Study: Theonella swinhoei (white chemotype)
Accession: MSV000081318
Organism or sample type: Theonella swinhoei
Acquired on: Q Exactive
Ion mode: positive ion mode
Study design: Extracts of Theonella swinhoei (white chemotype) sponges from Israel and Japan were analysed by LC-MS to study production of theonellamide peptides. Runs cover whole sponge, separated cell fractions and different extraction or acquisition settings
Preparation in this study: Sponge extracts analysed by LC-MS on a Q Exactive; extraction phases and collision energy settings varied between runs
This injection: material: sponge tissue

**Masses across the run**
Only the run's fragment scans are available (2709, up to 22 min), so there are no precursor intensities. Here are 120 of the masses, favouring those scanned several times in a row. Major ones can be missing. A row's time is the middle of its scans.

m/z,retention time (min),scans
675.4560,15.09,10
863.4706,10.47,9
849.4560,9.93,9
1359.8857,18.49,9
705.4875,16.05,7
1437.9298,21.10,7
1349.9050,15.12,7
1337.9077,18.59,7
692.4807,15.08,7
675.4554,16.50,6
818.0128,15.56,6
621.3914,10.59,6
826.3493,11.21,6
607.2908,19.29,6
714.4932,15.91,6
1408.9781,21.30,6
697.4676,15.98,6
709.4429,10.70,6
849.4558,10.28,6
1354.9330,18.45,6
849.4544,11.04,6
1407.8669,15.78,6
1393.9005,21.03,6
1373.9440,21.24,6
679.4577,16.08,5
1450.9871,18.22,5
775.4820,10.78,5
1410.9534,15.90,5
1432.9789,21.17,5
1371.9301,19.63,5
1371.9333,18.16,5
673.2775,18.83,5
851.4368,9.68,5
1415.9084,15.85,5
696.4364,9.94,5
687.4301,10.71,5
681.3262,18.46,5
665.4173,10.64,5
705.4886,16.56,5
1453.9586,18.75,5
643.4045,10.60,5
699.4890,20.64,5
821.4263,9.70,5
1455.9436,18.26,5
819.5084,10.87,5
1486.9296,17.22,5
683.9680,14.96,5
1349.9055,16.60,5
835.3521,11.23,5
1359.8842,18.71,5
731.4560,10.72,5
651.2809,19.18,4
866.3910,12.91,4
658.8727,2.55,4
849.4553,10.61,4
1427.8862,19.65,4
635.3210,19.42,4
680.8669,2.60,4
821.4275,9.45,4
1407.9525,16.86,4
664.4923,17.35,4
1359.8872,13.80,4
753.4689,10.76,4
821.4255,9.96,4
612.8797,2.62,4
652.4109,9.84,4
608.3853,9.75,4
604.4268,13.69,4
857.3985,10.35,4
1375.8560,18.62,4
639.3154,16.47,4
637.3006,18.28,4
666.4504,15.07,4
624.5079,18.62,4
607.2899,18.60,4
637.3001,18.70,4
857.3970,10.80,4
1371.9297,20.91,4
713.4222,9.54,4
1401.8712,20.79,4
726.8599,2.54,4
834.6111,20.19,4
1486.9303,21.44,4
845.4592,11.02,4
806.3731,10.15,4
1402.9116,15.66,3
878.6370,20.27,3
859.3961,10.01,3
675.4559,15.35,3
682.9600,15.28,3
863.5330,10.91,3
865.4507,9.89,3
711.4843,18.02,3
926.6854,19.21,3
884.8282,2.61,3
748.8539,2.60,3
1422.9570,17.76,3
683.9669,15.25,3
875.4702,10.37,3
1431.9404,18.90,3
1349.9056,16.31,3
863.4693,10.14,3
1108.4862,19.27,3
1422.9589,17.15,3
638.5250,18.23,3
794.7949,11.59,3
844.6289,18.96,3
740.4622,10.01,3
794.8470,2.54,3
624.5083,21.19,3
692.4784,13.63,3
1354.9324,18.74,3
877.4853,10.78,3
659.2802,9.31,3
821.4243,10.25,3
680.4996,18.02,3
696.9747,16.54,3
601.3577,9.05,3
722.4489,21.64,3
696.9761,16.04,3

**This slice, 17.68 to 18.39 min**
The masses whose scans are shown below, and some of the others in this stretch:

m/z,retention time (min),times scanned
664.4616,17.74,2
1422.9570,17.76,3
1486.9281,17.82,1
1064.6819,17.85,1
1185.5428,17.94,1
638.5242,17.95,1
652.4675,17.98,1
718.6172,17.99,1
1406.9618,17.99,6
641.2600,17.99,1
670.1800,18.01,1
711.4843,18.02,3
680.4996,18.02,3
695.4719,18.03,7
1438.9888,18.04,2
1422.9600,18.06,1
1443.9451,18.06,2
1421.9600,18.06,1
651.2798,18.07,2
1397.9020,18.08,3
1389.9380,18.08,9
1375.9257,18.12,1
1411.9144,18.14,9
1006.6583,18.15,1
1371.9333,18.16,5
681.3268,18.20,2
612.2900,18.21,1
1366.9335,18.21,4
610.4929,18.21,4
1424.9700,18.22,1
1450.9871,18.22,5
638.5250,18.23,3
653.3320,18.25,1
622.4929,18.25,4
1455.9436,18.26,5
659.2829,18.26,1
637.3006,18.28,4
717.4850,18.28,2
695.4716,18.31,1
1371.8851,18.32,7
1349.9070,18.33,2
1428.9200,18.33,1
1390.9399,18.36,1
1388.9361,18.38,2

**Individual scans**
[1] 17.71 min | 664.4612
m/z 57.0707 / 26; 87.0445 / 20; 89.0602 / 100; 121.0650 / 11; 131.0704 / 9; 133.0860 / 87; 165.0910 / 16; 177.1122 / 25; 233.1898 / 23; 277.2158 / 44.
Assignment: C34H66NO11+; most likely C34H62O11 as [M+NH4]+. No structure assigned. Confidence 0.98.
Peak formulas, by exact mass: 177.1122: C8H17O4+; 165.0910: C10H13O2+; 133.0860: C6H13O3+; 131.0704: C6H11O3+; 121.0650: C8H9O+; 89.0602: C4H9O2+; 87.0445: C4H7O2+; 57.0707: C4H9+
Chance of each structure for C34H62O11 [M+NH4]+: Oxtoxynol-10, CC(C)(C)CC(C)(C)c1ccc(OCCOCCOCCOCCOCCOCCOCCOCCOCCOCCO)cc1, p=48%; CCCCCCCCc1ccc(OCCOCCOCCOCCOCCOCCOCCOCCOCCOCCO)cc1, p=10%; not listed, p=42%

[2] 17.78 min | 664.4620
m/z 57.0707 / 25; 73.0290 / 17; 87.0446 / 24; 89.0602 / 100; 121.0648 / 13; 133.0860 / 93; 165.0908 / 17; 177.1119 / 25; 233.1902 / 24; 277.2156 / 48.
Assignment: C34H66NO11+; most likely C34H62O11 as [M+NH4]+. No structure assigned. Confidence 0.97.
Peak formulas, by exact mass: 233.1902: C16H25O+; 177.1119: C8H17O4+; 165.0908: C10H13O2+; 133.0860: C6H13O3+; 121.0648: C8H9O+; 89.0602: C4H9O2+; 87.0446: C4H7O2+; 73.0290: C3H5O2+; 57.0707: C4H9+
Chance of each structure for C34H62O11 [M+NH4]+: Oxtoxynol-10, CC(C)(C)CC(C)(C)c1ccc(OCCOCCOCCOCCOCCOCCOCCOCCOCCOCCO)cc1, p=48%; CCCCCCCCc1ccc(OCCOCCOCCOCCOCCOCCOCCOCCOCCOCCO)cc1, p=10%; not listed, p=42%

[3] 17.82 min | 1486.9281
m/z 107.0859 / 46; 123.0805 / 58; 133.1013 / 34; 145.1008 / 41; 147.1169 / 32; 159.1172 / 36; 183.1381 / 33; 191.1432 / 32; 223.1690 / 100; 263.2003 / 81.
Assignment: By mass alone: 159.1172 C12H15+, 147.1169 C11H15+, 133.1013 C10H13+, 107.0859 C8H11+.

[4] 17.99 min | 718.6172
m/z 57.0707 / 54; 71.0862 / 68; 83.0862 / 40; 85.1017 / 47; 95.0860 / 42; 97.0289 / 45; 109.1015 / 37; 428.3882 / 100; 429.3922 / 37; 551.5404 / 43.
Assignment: C41H84NO8+; most likely C41H80O8 as [M+NH4]+. No structure assigned. Confidence 0.95.
Peak formulas, by exact mass: 551.5404: C36H71O3+; 109.1015: C8H13+; 97.0289: C5H5O2+; 95.0860: C7H11+; 85.1017: C6H13+; 83.0862: C6H11+; 71.0862: C5H11+; 57.0707: C4H9+

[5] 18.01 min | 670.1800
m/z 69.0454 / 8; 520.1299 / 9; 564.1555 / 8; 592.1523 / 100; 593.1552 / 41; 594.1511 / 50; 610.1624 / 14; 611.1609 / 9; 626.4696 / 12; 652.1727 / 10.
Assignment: Formula only (level 4): C37H22F3N7O3, [M+H]+.
Peak formulas, by exact mass: 652.1727: C37H21F3N7O2+; 610.1624: C35H19F3N7O+; 592.1523: C35H17F3N7+; 69.0454: C3H5N2+

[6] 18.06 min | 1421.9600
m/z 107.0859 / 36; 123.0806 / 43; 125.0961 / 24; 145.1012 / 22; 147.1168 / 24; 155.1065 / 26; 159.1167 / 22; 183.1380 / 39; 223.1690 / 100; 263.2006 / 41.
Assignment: By mass alone: 147.1168 C11H15+, 145.1012 C11H13+, 107.0859 C8H11+.

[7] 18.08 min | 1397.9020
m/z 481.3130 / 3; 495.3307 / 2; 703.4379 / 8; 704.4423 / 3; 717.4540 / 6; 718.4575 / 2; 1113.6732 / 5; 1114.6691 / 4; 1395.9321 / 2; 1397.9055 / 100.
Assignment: C77H130NaO20+; most likely C77H130O20 as [M+Na]+. No structure assigned.

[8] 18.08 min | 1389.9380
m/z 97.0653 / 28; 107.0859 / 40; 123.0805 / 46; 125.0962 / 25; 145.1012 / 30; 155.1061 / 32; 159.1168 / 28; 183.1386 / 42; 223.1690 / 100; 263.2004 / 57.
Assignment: Tentative composition C78H133O20+. Confidence 0.81.
Peak formulas, by exact mass: 183.1386: C11H19O2+; 159.1168: C12H15+; 145.1012: C11H13+; 125.0962: C8H13O+; 123.0805: C8H11O+; 107.0859: C8H11+; 97.0653: C6H9O+

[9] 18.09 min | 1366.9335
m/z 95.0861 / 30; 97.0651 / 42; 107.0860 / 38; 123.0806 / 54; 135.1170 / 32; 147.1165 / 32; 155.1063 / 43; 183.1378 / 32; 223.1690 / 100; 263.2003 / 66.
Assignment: By mass alone: 135.1170 C10H15+, 107.0860 C8H11+, 97.0651 C6H9O+, 95.0861 C7H11+.

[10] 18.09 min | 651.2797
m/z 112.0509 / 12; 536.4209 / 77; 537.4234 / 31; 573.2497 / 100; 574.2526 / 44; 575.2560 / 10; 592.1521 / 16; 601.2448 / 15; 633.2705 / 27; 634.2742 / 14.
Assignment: Precursor loses H2O to 633.2705. By mass alone: 112.0509 C4H6N3O+.

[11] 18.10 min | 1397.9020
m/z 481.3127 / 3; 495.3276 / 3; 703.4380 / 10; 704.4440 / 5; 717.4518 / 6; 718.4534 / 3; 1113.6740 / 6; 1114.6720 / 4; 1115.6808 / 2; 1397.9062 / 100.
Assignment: C77H130NaO20+; most likely C77H130O20 as [M+Na]+. No structure assigned.

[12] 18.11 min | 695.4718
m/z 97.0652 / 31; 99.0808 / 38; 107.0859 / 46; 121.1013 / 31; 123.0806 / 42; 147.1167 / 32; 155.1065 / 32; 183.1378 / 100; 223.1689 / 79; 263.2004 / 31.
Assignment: By mass alone: 147.1167 C11H15+, 121.1013 C9H13+, 107.0859 C8H11+, 99.0808 C6H11O+, 97.0652 C6H9O+.

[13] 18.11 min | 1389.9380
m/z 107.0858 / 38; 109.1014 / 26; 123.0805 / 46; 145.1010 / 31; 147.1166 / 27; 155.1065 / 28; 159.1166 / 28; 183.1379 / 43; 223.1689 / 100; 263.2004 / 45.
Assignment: Tentative composition C78H133O20+. Confidence 0.81.
Peak formulas, by exact mass: 263.2004: C17H27O2+; 183.1379: C11H19O2+; 159.1166: C12H15+; 155.1065: C9H15O2+; 147.1166: C11H15+; 145.1010: C11H13+; 123.0805: C8H11O+; 109.1014: C8H13+; 107.0858: C8H11+

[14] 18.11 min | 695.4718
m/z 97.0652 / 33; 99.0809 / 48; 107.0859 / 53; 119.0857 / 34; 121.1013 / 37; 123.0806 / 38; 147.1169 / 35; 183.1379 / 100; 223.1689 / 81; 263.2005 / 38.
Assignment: By mass alone: 147.1169 C11H15+, 121.1013 C9H13+, 119.0857 C9H11+, 107.0859 C8H11+, 99.0809 C6H11O+, 97.0652 C6H9O+.

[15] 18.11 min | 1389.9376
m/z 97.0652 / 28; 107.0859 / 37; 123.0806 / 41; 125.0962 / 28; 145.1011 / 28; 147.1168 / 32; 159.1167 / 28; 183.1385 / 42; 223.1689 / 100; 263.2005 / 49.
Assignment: Tentative composition C78H133O20+. Confidence 0.81.
Peak formulas, by exact mass: 263.2005: C17H27O2+; 183.1385: C11H19O2+; 159.1167: C12H15+; 147.1168: C11H15+; 145.1011: C11H13+; 125.0962: C8H13O+; 123.0806: C8H11O+; 107.0859: C8H11+; 97.0652: C6H9O+

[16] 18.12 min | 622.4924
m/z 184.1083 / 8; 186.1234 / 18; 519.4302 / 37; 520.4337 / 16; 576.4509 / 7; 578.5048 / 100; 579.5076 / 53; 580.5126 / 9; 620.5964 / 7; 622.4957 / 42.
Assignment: Precursor loses CO2 to 578.5048.

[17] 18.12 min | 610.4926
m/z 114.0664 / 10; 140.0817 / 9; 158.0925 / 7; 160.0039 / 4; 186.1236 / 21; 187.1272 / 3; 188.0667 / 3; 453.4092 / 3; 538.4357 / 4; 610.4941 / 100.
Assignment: By mass alone: 158.0925 C6H12N3O2+, 140.0817 C6H10N3O+, 114.0664 C4H8N3O+.

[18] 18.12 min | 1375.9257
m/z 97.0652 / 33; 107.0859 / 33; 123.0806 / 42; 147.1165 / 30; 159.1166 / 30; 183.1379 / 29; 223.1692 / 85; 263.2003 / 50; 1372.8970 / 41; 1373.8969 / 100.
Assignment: Tentative composition C77H131O20+. Confidence 0.83.
Peak formulas, by exact mass: 223.1692: C14H23O2+; 183.1379: C11H19O2+; 159.1166: C12H15+; 147.1165: C11H15+; 123.0806: C8H11O+; 107.0859: C8H11+; 97.0652: C6H9O+

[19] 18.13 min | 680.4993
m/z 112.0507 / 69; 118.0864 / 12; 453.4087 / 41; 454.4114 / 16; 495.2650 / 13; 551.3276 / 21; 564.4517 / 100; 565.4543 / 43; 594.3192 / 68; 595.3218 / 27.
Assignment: By mass alone: 118.0864 C5H12NO2+, 112.0507 C4H6N3O+.

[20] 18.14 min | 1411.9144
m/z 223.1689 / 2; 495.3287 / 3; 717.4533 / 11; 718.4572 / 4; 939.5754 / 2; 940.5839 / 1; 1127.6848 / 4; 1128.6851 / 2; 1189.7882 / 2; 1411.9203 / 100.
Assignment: Tentative composition C78H132NaO20+.

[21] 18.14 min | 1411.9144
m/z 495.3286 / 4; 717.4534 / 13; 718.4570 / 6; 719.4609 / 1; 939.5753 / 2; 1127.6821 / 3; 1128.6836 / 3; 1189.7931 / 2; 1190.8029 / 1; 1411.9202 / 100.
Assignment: Tentative composition C78H132NaO20+.

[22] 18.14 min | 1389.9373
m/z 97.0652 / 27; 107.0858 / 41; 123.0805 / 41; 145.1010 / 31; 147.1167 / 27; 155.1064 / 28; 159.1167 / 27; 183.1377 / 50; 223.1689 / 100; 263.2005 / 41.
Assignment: Tentative composition C78H133O20+. Confidence 0.81.
Peak formulas, by exact mass: 263.2005: C17H27O2+; 183.1377: C11H19O2+; 159.1167: C12H15+; 155.1064: C9H15O2+; 147.1167: C11H15+; 145.1010: C11H13+; 123.0805: C8H11O+; 107.0858: C8H11+; 97.0652: C6H9O+

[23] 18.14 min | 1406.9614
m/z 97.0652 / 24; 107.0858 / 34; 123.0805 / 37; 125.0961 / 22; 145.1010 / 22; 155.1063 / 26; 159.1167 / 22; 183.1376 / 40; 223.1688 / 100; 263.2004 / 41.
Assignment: Tentative composition C78H136NO20+. Confidence 0.51.
Peak formulas, by exact mass: 159.1167: C12H15+; 155.1063: C9H15O2+; 145.1010: C11H13+; 125.0961: C8H13O+; 123.0805: C8H11O+; 107.0858: C8H11+; 97.0652: C6H9O+

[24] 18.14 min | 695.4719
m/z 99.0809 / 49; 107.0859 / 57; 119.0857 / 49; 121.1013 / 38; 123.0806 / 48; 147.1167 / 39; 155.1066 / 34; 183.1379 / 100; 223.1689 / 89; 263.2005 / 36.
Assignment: By mass alone: 121.1013 C9H13+, 119.0857 C9H11+, 107.0859 C8H11+, 99.0809 C6H11O+.

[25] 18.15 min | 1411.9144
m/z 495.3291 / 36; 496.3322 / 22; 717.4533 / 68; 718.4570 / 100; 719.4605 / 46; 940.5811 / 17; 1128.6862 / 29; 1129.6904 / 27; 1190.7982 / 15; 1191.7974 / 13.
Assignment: Tentative composition C78H132NaO20+. This scan alone may not settle the call. Much of the strong signal is not assigned to this ion.

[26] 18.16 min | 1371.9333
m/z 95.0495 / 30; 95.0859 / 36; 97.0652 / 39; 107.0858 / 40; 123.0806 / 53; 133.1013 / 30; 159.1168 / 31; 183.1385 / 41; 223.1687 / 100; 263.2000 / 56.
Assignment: Tentative composition C78H131O19+. Another ion of the same compound would help confirm this. Confidence 0.78.
Peak formulas, by exact mass: 183.1385: C11H19O2+; 159.1168: C12H15+; 133.1013: C10H13+; 123.0806: C8H11O+; 107.0858: C8H11+; 97.0652: C6H9O+; 95.0859: C7H11+; 95.0495: C6H7O+

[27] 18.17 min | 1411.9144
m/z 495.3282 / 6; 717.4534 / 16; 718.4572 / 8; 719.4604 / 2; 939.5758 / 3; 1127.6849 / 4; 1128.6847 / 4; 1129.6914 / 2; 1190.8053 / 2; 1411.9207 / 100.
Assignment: Tentative composition C78H132NaO20+.

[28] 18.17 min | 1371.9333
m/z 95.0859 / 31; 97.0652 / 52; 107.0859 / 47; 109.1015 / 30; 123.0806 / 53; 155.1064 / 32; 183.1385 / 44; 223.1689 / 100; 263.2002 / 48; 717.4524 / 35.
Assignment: Tentative composition C78H131O19+. Another ion of the same compound would help confirm this. Confidence 0.78.
Peak formulas, by exact mass: 183.1385: C11H19O2+; 155.1064: C9H15O2+; 123.0806: C8H11O+; 109.1015: C8H13+; 107.0859: C8H11+; 97.0652: C6H9O+; 95.0859: C7H11+

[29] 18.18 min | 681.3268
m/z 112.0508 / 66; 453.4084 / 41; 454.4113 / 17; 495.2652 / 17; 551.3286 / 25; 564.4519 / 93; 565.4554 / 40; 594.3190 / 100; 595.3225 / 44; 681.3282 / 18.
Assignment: By mass alone: 112.0508 C4H6N3O+.

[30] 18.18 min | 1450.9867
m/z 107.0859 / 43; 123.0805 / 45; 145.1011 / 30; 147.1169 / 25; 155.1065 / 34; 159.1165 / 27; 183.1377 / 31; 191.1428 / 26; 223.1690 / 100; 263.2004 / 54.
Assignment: By mass alone: 147.1169 C11H15+, 145.1011 C11H13+, 107.0859 C8H11+.

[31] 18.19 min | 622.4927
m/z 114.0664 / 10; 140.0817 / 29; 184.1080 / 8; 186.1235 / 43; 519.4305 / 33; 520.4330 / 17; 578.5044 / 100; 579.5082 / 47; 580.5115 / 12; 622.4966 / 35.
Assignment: Precursor loses CO2 to 578.5044. By mass alone: 140.0817 C6H10N3O+, 114.0664 C4H8N3O+.

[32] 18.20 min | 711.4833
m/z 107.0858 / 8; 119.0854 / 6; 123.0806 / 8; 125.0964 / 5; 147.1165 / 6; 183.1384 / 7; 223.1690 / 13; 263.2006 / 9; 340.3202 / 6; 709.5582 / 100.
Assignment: By mass alone: 125.0964 C8H13O+, 119.0854 C9H11+, 107.0858 C8H11+.

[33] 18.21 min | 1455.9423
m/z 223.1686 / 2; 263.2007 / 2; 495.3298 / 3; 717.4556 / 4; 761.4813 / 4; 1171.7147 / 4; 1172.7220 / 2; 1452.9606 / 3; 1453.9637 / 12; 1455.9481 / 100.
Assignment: Unknown.

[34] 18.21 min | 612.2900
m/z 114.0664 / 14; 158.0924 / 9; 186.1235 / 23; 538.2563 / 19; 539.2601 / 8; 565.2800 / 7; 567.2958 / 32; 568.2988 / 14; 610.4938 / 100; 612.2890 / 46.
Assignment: By mass alone: 158.0924 C6H12N3O2+, 114.0664 C4H8N3O+.

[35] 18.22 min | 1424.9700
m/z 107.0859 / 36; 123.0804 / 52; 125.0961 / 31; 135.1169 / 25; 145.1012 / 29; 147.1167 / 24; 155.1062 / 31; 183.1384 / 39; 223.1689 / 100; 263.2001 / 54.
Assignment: Tentative composition C78H138NO21+. Another ion of the same compound would help confirm this. Confidence 0.80.
Peak formulas, by exact mass: 183.1384: C11H19O2+; 147.1167: C11H15+; 145.1012: C11H13+; 135.1169: C10H15+; 125.0961: C8H13O+; 123.0804: C8H11O+; 107.0859: C8H11+

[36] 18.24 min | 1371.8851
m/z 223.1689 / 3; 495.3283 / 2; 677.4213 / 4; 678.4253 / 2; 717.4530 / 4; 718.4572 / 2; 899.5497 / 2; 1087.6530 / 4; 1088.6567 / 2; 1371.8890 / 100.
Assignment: Unassigned.

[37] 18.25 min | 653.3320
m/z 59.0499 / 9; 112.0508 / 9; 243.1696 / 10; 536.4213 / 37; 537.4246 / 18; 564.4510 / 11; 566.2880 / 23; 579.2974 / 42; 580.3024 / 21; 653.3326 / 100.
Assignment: By mass alone: 112.0508 C4H6N3O+, 59.0499 C3H7O+.

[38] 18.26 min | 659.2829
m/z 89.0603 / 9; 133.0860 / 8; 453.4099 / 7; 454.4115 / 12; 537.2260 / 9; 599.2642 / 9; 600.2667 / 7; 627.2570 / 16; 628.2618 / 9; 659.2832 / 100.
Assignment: Tentative composition C36H44NaO10+. Confidence 0.84.
Peak formulas, by exact mass: 659.2832: C36H44NaO10+ (precursor); 627.2570: C35H40NaO9+; 599.2642: C34H40NaO8+; 537.2260: C32H34NaO6+

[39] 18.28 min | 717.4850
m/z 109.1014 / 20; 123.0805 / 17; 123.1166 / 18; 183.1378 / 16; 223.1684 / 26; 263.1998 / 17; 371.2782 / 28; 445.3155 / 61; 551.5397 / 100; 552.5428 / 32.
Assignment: By mass alone: 123.1166 C9H15+, 109.1014 C8H13+.

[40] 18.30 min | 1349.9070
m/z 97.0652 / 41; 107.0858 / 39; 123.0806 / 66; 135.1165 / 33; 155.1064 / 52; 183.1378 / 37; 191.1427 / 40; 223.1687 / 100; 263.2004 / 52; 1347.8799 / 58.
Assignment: By mass alone: 107.0858 C8H11+, 97.0652 C6H9O+.

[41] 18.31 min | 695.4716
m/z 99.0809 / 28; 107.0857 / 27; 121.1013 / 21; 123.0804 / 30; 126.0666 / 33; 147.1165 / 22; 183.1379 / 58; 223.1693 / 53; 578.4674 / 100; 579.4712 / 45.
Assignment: By mass alone: 126.0666 C5H8N3O+, 121.1013 C9H13+, 107.0857 C8H11+, 99.0809 C6H11O+.

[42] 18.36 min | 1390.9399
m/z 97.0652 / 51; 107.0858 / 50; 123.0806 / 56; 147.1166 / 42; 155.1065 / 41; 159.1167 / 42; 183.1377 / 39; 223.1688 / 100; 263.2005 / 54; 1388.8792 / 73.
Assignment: C78H133O20+; most likely C78H132O20 as [M+H]+. No structure assigned. The selected precursor is its M+1 isotope peak. Confidence 0.75.

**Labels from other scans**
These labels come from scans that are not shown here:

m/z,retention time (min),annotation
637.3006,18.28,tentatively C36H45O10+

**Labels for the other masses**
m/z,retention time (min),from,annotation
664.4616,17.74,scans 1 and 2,probably C34H62O11 [M+NH4]+
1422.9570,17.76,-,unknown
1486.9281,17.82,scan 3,unknown
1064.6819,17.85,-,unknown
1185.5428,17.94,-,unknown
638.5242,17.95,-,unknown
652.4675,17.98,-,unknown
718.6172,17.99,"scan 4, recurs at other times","probably C41H80O8 [M+NH4]+ (perhaps background, or a peak's tail)"
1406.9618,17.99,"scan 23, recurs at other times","tentatively C78H136NO20+ (perhaps background, or a peak's tail)"
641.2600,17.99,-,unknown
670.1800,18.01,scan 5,probably C37H22F3N7O3 [M+H]+
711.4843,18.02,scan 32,unknown
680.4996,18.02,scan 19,unknown
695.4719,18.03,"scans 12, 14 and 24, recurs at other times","unknown (perhaps background, or a peak's tail)"
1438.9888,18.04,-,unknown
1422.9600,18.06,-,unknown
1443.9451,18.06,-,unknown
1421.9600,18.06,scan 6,unknown
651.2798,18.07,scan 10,unknown
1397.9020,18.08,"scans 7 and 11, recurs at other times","probably C77H130O20 [M+Na]+ (perhaps background, or a peak's tail)"
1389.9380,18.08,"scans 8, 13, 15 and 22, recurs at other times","tentatively C78H133O20+ (perhaps background, or a peak's tail)"
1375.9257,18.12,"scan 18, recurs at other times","tentatively C77H131O20+ (perhaps background, or a peak's tail)"
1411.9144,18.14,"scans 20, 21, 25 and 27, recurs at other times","tentatively C78H132NaO20+ (perhaps background, or a peak's tail)"
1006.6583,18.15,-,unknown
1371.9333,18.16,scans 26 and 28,tentatively C78H131O19+
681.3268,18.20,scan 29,unknown
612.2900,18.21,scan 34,unknown
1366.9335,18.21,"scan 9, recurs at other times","unknown (perhaps background, or a peak's tail)"
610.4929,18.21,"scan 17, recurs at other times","unknown (perhaps background, or a peak's tail)"
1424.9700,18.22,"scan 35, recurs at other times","tentatively C78H138NO21+ (perhaps background, or a peak's tail)"
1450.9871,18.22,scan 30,unknown
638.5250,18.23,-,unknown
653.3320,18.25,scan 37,unknown
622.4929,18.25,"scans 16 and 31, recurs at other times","unknown (perhaps background, or a peak's tail)"
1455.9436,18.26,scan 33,unknown
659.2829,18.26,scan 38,tentatively C36H44NaO10+
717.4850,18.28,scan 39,unknown
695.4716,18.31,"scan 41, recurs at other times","unknown (perhaps background, or a peak's tail)"
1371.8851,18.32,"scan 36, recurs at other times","unknown (perhaps background, or a peak's tail)"
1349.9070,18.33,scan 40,unknown
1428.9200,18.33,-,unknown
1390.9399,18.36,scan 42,perhaps an isotope peak of C78H133O20+
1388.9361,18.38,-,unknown